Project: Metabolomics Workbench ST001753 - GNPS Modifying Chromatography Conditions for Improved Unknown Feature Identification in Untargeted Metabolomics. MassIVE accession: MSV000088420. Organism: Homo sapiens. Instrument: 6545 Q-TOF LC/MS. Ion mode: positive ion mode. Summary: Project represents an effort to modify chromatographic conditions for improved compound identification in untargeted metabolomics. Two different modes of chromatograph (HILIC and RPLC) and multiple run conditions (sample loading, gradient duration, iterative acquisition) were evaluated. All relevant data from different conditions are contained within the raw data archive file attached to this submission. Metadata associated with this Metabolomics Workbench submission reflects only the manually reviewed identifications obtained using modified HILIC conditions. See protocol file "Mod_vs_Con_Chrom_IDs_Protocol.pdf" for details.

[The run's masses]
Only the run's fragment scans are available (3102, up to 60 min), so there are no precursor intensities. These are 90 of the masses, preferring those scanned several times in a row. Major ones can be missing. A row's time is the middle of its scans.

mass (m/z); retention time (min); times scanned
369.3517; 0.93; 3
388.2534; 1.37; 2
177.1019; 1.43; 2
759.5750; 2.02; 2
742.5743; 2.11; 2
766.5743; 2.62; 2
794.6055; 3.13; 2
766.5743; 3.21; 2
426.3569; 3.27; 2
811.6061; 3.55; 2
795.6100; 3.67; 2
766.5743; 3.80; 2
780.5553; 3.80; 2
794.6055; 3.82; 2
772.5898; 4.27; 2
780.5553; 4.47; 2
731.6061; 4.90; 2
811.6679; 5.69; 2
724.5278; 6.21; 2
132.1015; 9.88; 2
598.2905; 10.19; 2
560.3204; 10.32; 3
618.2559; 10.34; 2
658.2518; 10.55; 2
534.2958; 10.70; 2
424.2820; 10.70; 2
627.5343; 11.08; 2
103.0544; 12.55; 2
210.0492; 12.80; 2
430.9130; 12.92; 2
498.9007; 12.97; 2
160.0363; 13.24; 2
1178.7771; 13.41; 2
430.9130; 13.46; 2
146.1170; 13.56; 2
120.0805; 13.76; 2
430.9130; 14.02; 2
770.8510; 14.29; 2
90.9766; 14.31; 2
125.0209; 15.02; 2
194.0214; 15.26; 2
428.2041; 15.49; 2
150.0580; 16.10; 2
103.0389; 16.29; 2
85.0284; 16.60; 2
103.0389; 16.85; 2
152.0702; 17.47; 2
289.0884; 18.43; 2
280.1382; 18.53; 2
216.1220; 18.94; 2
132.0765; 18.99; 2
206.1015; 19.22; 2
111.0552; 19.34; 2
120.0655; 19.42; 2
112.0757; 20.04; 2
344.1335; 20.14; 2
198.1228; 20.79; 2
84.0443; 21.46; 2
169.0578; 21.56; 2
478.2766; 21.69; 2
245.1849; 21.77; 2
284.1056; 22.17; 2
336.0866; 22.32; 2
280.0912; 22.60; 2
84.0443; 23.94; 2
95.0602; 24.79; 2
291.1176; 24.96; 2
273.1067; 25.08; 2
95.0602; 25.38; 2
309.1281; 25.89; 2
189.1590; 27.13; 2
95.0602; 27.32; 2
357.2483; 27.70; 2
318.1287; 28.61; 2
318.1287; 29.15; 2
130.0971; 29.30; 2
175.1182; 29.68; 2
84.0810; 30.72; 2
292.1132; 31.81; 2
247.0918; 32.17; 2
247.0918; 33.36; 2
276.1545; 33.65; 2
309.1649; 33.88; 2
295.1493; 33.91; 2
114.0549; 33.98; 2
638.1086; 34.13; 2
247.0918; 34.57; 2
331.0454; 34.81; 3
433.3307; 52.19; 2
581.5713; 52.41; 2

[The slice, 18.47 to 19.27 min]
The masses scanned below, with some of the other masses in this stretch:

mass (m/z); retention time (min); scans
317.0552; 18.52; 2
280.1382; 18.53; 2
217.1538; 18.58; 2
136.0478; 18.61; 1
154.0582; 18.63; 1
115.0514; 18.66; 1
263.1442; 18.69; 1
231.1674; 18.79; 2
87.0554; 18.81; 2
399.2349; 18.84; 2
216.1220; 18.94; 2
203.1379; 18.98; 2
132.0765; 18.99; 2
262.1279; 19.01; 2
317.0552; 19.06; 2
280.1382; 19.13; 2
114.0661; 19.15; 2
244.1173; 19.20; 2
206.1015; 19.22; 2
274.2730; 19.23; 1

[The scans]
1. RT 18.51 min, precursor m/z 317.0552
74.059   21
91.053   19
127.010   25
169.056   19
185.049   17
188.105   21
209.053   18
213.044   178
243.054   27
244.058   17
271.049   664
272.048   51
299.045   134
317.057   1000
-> Ranked ion formulas (unconfirmed): C10H13N4O6S+ 0.50. Neutral losses: H2O to 299.045, CH2O2 to 271.049.

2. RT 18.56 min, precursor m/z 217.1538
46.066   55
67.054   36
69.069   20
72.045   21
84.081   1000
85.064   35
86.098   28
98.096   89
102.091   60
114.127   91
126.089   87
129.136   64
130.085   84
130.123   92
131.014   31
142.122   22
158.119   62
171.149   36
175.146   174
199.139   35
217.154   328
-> Ion C10H21N2O3+, likely [M+H]+ of C10H20N2O3; structure open. Class: Carboxylic acids and derivatives.
Assigned peaks: 217.154 precursor | 130.123 C7H16NO+ (C3H5NO2 lost) | 114.127 C7H16N+ (C3H5NO3 lost) | 102.091 C5H12NO+ (C5H9NO2 lost) | 98.096 C6H12N+ (C4H9NO3 lost) | 84.081 C5H10N+ (C5H11NO3 lost) | 46.066 C2H8N+ (C8H13NO3 lost)
Candidates for C10H20N2O3 [M+H]+, with the chance of each: 0.53 N2-acetyl,N6,N6-dimethyllysine, CC(=O)NC(CCCCN(C)C)C(=O)O | 0.47 something else

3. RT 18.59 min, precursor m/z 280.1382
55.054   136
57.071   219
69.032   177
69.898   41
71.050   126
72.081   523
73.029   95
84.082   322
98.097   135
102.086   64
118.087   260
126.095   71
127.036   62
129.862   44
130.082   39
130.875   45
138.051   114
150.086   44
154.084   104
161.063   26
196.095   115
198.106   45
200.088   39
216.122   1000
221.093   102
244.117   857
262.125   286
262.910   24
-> Ion C11H22NO7+, likely [M+H]+ of C11H21NO7; structure open. Class: Carboxylic acids and derivatives.
Assigned peaks: 244.117 C11H18NO5+ (2 H2O lost) | 216.122 C10H18NO4+ (CH2O2 + H2O lost) | 196.095 C10H14NO3+ | 118.087 C5H12NO2+ (C6H10O5 lost) | 98.097 C6H12N+ (C5H10O7 lost) | 73.029 C3H5O2+ | 72.081 C4H10N+ | 71.050 C4H7O+ | 69.032 C4H5O+ | 57.071 C4H9+ | 55.054 C4H7+
Candidates for C11H21NO7 [M+H]+, with the chance of each: 0.10 CC(C)C(NCC(=O)C(O)C(O)C(O)CO)C(=O)O | 0.08 N-(1-Deoxy-1-fructosyl)valine, CC(C)C(NCC1(O)OC(CO)C(O)C1O)C(=O)O | 0.03 N-(1-deoxy-fructopyranos-1-yl)-valine betaine, CC(C)C(NCC1(O)OCC(O)C(O)C1O)C(=O)O | 0.79 something else

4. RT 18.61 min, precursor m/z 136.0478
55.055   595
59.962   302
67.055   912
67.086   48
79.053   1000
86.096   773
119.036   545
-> Unknown.

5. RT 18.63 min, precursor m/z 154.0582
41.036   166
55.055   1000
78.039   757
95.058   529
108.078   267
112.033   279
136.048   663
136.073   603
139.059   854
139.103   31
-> Neutral losses: H2O to 136.048.

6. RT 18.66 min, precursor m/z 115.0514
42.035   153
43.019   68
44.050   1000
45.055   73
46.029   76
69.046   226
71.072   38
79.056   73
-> Neutral losses: CH2O2 to 69.046. Small ions: 79.056 C6H7+, 69.046 C3H5N2+, 44.050 C2H6N+, 43.019 C2H3O+, 42.035 C2H4N+.

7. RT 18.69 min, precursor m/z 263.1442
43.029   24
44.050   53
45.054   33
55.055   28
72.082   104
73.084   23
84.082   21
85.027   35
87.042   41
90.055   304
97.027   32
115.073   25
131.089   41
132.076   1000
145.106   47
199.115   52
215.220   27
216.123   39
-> Ion formula C8H19N6O4+; adduct and structure open. Class: Carboxylic acids and derivatives.
Assigned peaks: 132.076 C4H10N3O2+ (C4H9N3O2 lost) | 90.055 C3H8NO2+ (C5H11N5O2 lost) | 72.082 C4H10N+ (C4H9N5O4 lost) | 44.050 C2H6N+

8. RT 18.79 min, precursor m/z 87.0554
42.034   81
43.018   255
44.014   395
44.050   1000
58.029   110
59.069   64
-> Ion C3H7N2O+, likely [M+H]+ of C3H6N2O; structure open.
Assigned peaks: 58.029 C2H4NO+ (CH3N lost) | 44.050 C2H6N+ (HNCO lost) | 44.014 CH2NO+ (C2H5N lost) | 43.018 C2H3O+ (CH4N2 lost) | 42.034 C2H4N+ (CH3NO lost)
Candidates for C3H6N2O [M+H]+, with the chance of each: 0.18 1-methyl-1,3-diazetidin-2-one, CN1CNC1=O | 0.11 2-Imidazolidinone, O=C1NCCN1 | 0.71 something else

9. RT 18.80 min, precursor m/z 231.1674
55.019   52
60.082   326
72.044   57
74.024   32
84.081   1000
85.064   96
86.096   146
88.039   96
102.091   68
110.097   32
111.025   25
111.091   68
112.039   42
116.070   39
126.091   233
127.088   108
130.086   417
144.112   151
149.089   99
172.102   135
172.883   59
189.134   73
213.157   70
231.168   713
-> Small ions: 88.039 C3H6NO2+, 72.044 C3H6NO+, 60.082 C3H10N+.

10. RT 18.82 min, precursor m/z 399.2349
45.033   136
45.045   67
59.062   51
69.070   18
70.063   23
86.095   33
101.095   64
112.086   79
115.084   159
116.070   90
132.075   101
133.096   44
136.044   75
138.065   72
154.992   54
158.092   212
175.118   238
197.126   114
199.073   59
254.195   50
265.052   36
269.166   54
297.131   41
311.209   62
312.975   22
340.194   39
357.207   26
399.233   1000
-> Tentatively Pyroglutamylisoleucylarginine, CCC(C)C(NC(=O)C1CCC(=O)N1)C(=O)NC(CCCN=C(N)N)C(=O)O or a related isomer (C17H30N6O5, [M+H]+).
Assigned peaks: 399.233 precursor | 311.209 C15H27N4O3+ (C2H4N2O2 lost) | 297.131 C11H17N6O4+ (C6H14O lost) | 254.195 C12H24N5O+ (C5H7NO4 lost) | 175.118 C6H15N4O2+ | 158.092 C6H12N3O2+ | 116.070 C5H10NO2+ | 112.086 C5H10N3+ | 86.095 C5H12N+ | 69.070 C5H9+ | 45.033 C2H5O+
Candidates for C17H30N6O5 [M+H]+, with the chance of each: 0.20 Pyroglutamylisoleucylarginine, CCC(C)C(NC(=O)C1CCC(=O)N1)C(=O)NC(CCCN=C(N)N)C(=O)O | 0.07 CC(C)CC(NC(=O)C1CCC(=O)N1)C(=O)NC(CCCN=C(N)N)C(=O)O | 0.73 something else

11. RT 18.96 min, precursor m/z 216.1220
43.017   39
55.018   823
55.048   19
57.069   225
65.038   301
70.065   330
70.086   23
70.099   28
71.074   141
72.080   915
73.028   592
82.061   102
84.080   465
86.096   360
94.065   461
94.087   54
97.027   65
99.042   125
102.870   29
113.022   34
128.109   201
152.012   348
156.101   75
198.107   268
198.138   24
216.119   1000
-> Ranked ion formulas (unconfirmed): C10H18NO4+ 0.69. If C10H18NO4+: fragments: 156.101 C8H14NO2+, 97.027 C5H5O2+, 94.065 C6H8N+, 86.096 C5H12N+, 84.080 C5H10N+, 73.028 C3H5O2+, 72.080 C4H10N+, 70.065 C4H8N+, 65.038 C5H5+, 57.069 C4H9+, 55.018 C3H3O+, 43.017 C2H3O+. Neutral losses: C5H8O4 to 84.080, C6H10O4 to 70.065.

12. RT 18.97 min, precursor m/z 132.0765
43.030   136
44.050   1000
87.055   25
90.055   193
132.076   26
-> Likely Creatine, CN(CC(=O)O)C(=N)N or a close isomer (C4H9N3O2, [M+H]+). Class: Carboxylic acids and derivatives.
Assigned peaks: 132.076 precursor | 90.055 C3H8NO2+ (CH2N2 lost) | 44.050 C2H6N+ (C2H4N2O2 lost)
Candidates for C4H9N3O2 [M+H]+, with the chance of each: 0.46 Creatine, CN(CC(=O)O)C(=N)N | 0.54 something else

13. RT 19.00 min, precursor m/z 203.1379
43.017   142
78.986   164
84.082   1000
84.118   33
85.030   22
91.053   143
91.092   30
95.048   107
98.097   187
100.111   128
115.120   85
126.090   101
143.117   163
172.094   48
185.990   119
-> Ion C9H19N2O3+, likely [M+H]+ of C9H18N2O3; structure open. Class: Carboxylic acids and derivatives. A better scan would help confirm this.
Assigned peaks: 143.117 C7H15N2O+ (C2H4O2 lost) | 126.090 C7H12NO+ (C2H7NO2 lost) | 100.111 C6H14N+ (C3H5NO3 lost) | 98.097 C6H12N+ (C3H7NO3 lost) | 95.048 C6H7O+ | 91.053 C7H7+ | 84.082 C5H10N+ (C4H9NO3 lost) | 43.017 C2H3O+ (C7H16N2O2 lost)
Candidates for C9H18N2O3 [M+H]+, with the chance of each: 0.30 N2-acetyl,N6-methyllysine, CNCCCCC(NC(C)=O)C(=O)O | 0.70 something else

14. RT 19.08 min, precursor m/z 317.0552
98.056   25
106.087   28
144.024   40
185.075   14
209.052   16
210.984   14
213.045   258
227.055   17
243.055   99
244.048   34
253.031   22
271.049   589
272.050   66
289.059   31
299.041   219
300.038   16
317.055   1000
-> Neutral losses: CH2O2 to 271.049, C2H2O3 to 243.055.

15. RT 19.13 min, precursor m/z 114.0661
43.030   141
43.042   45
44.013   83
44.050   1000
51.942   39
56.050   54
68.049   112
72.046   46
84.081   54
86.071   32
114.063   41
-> [M+H]+ of C4H7N3O; best candidate, uncertain: Creatinine, CN1CC(=O)NC1=N.
Assigned peaks: 72.046 C3H6NO+ (CH2N2 lost) | 56.050 C3H6N+ (CH2N2O lost) | 44.050 C2H6N+ (C2H2N2O lost) | 44.013 CH2NO+ (C3H6N2 lost)
Candidates for C4H7N3O [M+H]+, with the chance of each: 0.69 Creatinine, CN1CC(=O)NC1=N | 0.31 something else

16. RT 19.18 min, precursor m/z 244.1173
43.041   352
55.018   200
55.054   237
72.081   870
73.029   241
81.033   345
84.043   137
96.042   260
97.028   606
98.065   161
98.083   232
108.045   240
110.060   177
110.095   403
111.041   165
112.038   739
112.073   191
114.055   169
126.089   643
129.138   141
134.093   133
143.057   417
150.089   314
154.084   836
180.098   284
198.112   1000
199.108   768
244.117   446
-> Ion formula C11H18NO5+; adduct and structure open. A better scan would help confirm this.
Assigned peaks: 244.117 precursor | 198.112 C10H16NO3+ (CH2O2 lost) | 114.055 C5H8NO2+ (C6H10O3 lost) | 112.038 C5H6NO2+ (C6H12O3 lost) | 110.060 C6H8NO+ (C5H10O4 lost) | 108.045 C6H6NO+ (C5H12O4 lost) | 97.028 C5H5O2+ (C6H13NO3 lost) | 84.043 C4H6NO+ (C7H12O4 lost) | 81.033 C5H5O+ (C6H13NO4 lost) | 73.029 C3H5O2+ (C8H13NO3 lost) | 72.081 C4H10N+ (C7H8O5 lost) | 55.054 C4H7+ (C7H11NO5 lost) | 55.018 C3H3O+ (C8H15NO4 lost)

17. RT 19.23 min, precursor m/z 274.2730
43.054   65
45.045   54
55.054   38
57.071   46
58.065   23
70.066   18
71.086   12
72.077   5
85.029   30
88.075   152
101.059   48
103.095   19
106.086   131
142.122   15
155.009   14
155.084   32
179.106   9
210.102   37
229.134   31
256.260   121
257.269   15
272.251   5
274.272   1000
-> Ion C16H36NO2+, likely [M+H]+ of C16H35NO2; structure open.
Assigned peaks: 274.272 precursor | 142.122 C8H16NO+ | 106.086 C4H12NO2+ (C12H24 lost) | 101.059 C5H9O2+ | 88.075 C4H10NO+ (C12H26O lost) | 71.086 C5H11+ | 70.066 C4H8N+ | 58.065 C3H8N+ | 57.071 C4H9+ | 55.054 C4H7+ | 43.054 C3H7+
Candidates, with the chance of each: 0.33 Lauryldiethanolamine, CCCCCCCCCCCCN(CCO)CCO as [M+H]+ | 0.08 Palmitic acid, CCCCCCCCCCCCCCCC(=O)O as [M+NH4]+ | 0.59 something else

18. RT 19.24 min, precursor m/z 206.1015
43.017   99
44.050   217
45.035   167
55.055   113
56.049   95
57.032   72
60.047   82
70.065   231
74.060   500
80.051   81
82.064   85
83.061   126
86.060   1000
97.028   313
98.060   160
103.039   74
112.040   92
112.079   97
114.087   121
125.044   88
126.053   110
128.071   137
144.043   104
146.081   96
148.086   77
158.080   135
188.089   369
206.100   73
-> Ion formula C8H16NO5+; adduct and structure open.
Assigned peaks: 206.100 precursor | 158.080 C7H12NO3+ (CH4O2 lost) | 146.081 C6H12NO3+ (C2H4O2 lost) | 128.071 C6H10NO2+ (C2H6O3 lost) | 125.044 C3H9O5+ (C5H7N lost) | 112.040 C5H6NO2+ | 103.039 C4H7O3+ (C4H9NO2 lost) | 98.060 C5H8NO+ (C3H8O4 lost) | 97.028 C5H5O2+ | 86.060 C4H8NO+ (C4H8O4 lost) | 82.064 C5H8N+ (C3H8O5 lost) | 80.051 C5H6N+ | 74.060 C3H8NO+ (C5H8O4 lost) | 70.065 C4H8N+ (C4H8O5 lost) | 57.032 C3H5O+ (C5H11NO4 lost) | 56.049 C3H6N+ (C5H10O5 lost) | 55.055 C4H7+ (C4H9NO5 lost) | 45.035 C2H5O+ (C6H11NO4 lost) | 44.050 C2H6N+ (C6H10O5 lost) | 43.017 C2H3O+ (C6H13NO4 lost)

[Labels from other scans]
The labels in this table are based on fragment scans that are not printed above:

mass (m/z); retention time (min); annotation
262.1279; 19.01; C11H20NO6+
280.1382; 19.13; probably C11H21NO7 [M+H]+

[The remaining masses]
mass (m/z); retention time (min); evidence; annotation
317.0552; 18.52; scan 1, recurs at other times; unlabelled (perhaps background, or a peak's tail)
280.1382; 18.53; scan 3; probably C11H21NO7 [M+H]+
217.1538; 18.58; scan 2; probably C10H20N2O3 [M+H]+
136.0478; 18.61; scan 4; unlabelled
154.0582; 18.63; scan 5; unlabelled
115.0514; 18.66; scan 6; unlabelled
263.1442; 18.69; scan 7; C8H19N6O4+
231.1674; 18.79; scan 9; unlabelled
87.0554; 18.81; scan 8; probably C3H6N2O [M+H]+
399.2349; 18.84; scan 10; tentatively Pyroglutamylisoleucylarginine or an isomer, C17H30N6O5 [M+H]+
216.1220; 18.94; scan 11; unlabelled
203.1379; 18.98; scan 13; probably C9H18N2O3 [M+H]+
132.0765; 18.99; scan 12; likely Creatine or an isomer, C4H9N3O2 [M+H]+
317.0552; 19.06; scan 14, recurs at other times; unlabelled (perhaps background, or a peak's tail)
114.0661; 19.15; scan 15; tentatively Creatinine, C4H7N3O [M+H]+
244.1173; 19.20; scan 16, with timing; probably [M+H-2H2O]+ of the molecule that gives 280.1382 (C11H21NO7)
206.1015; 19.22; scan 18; C8H16NO5+
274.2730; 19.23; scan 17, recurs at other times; probably C16H35NO2 [M+H]+ (perhaps background, or a peak's tail)

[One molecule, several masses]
- At 19.13 min, 2 masses probably come from one molecule, C11H21NO7: 280.1382 [M+H]+ and 244.1173 [M+H-2H2O]+.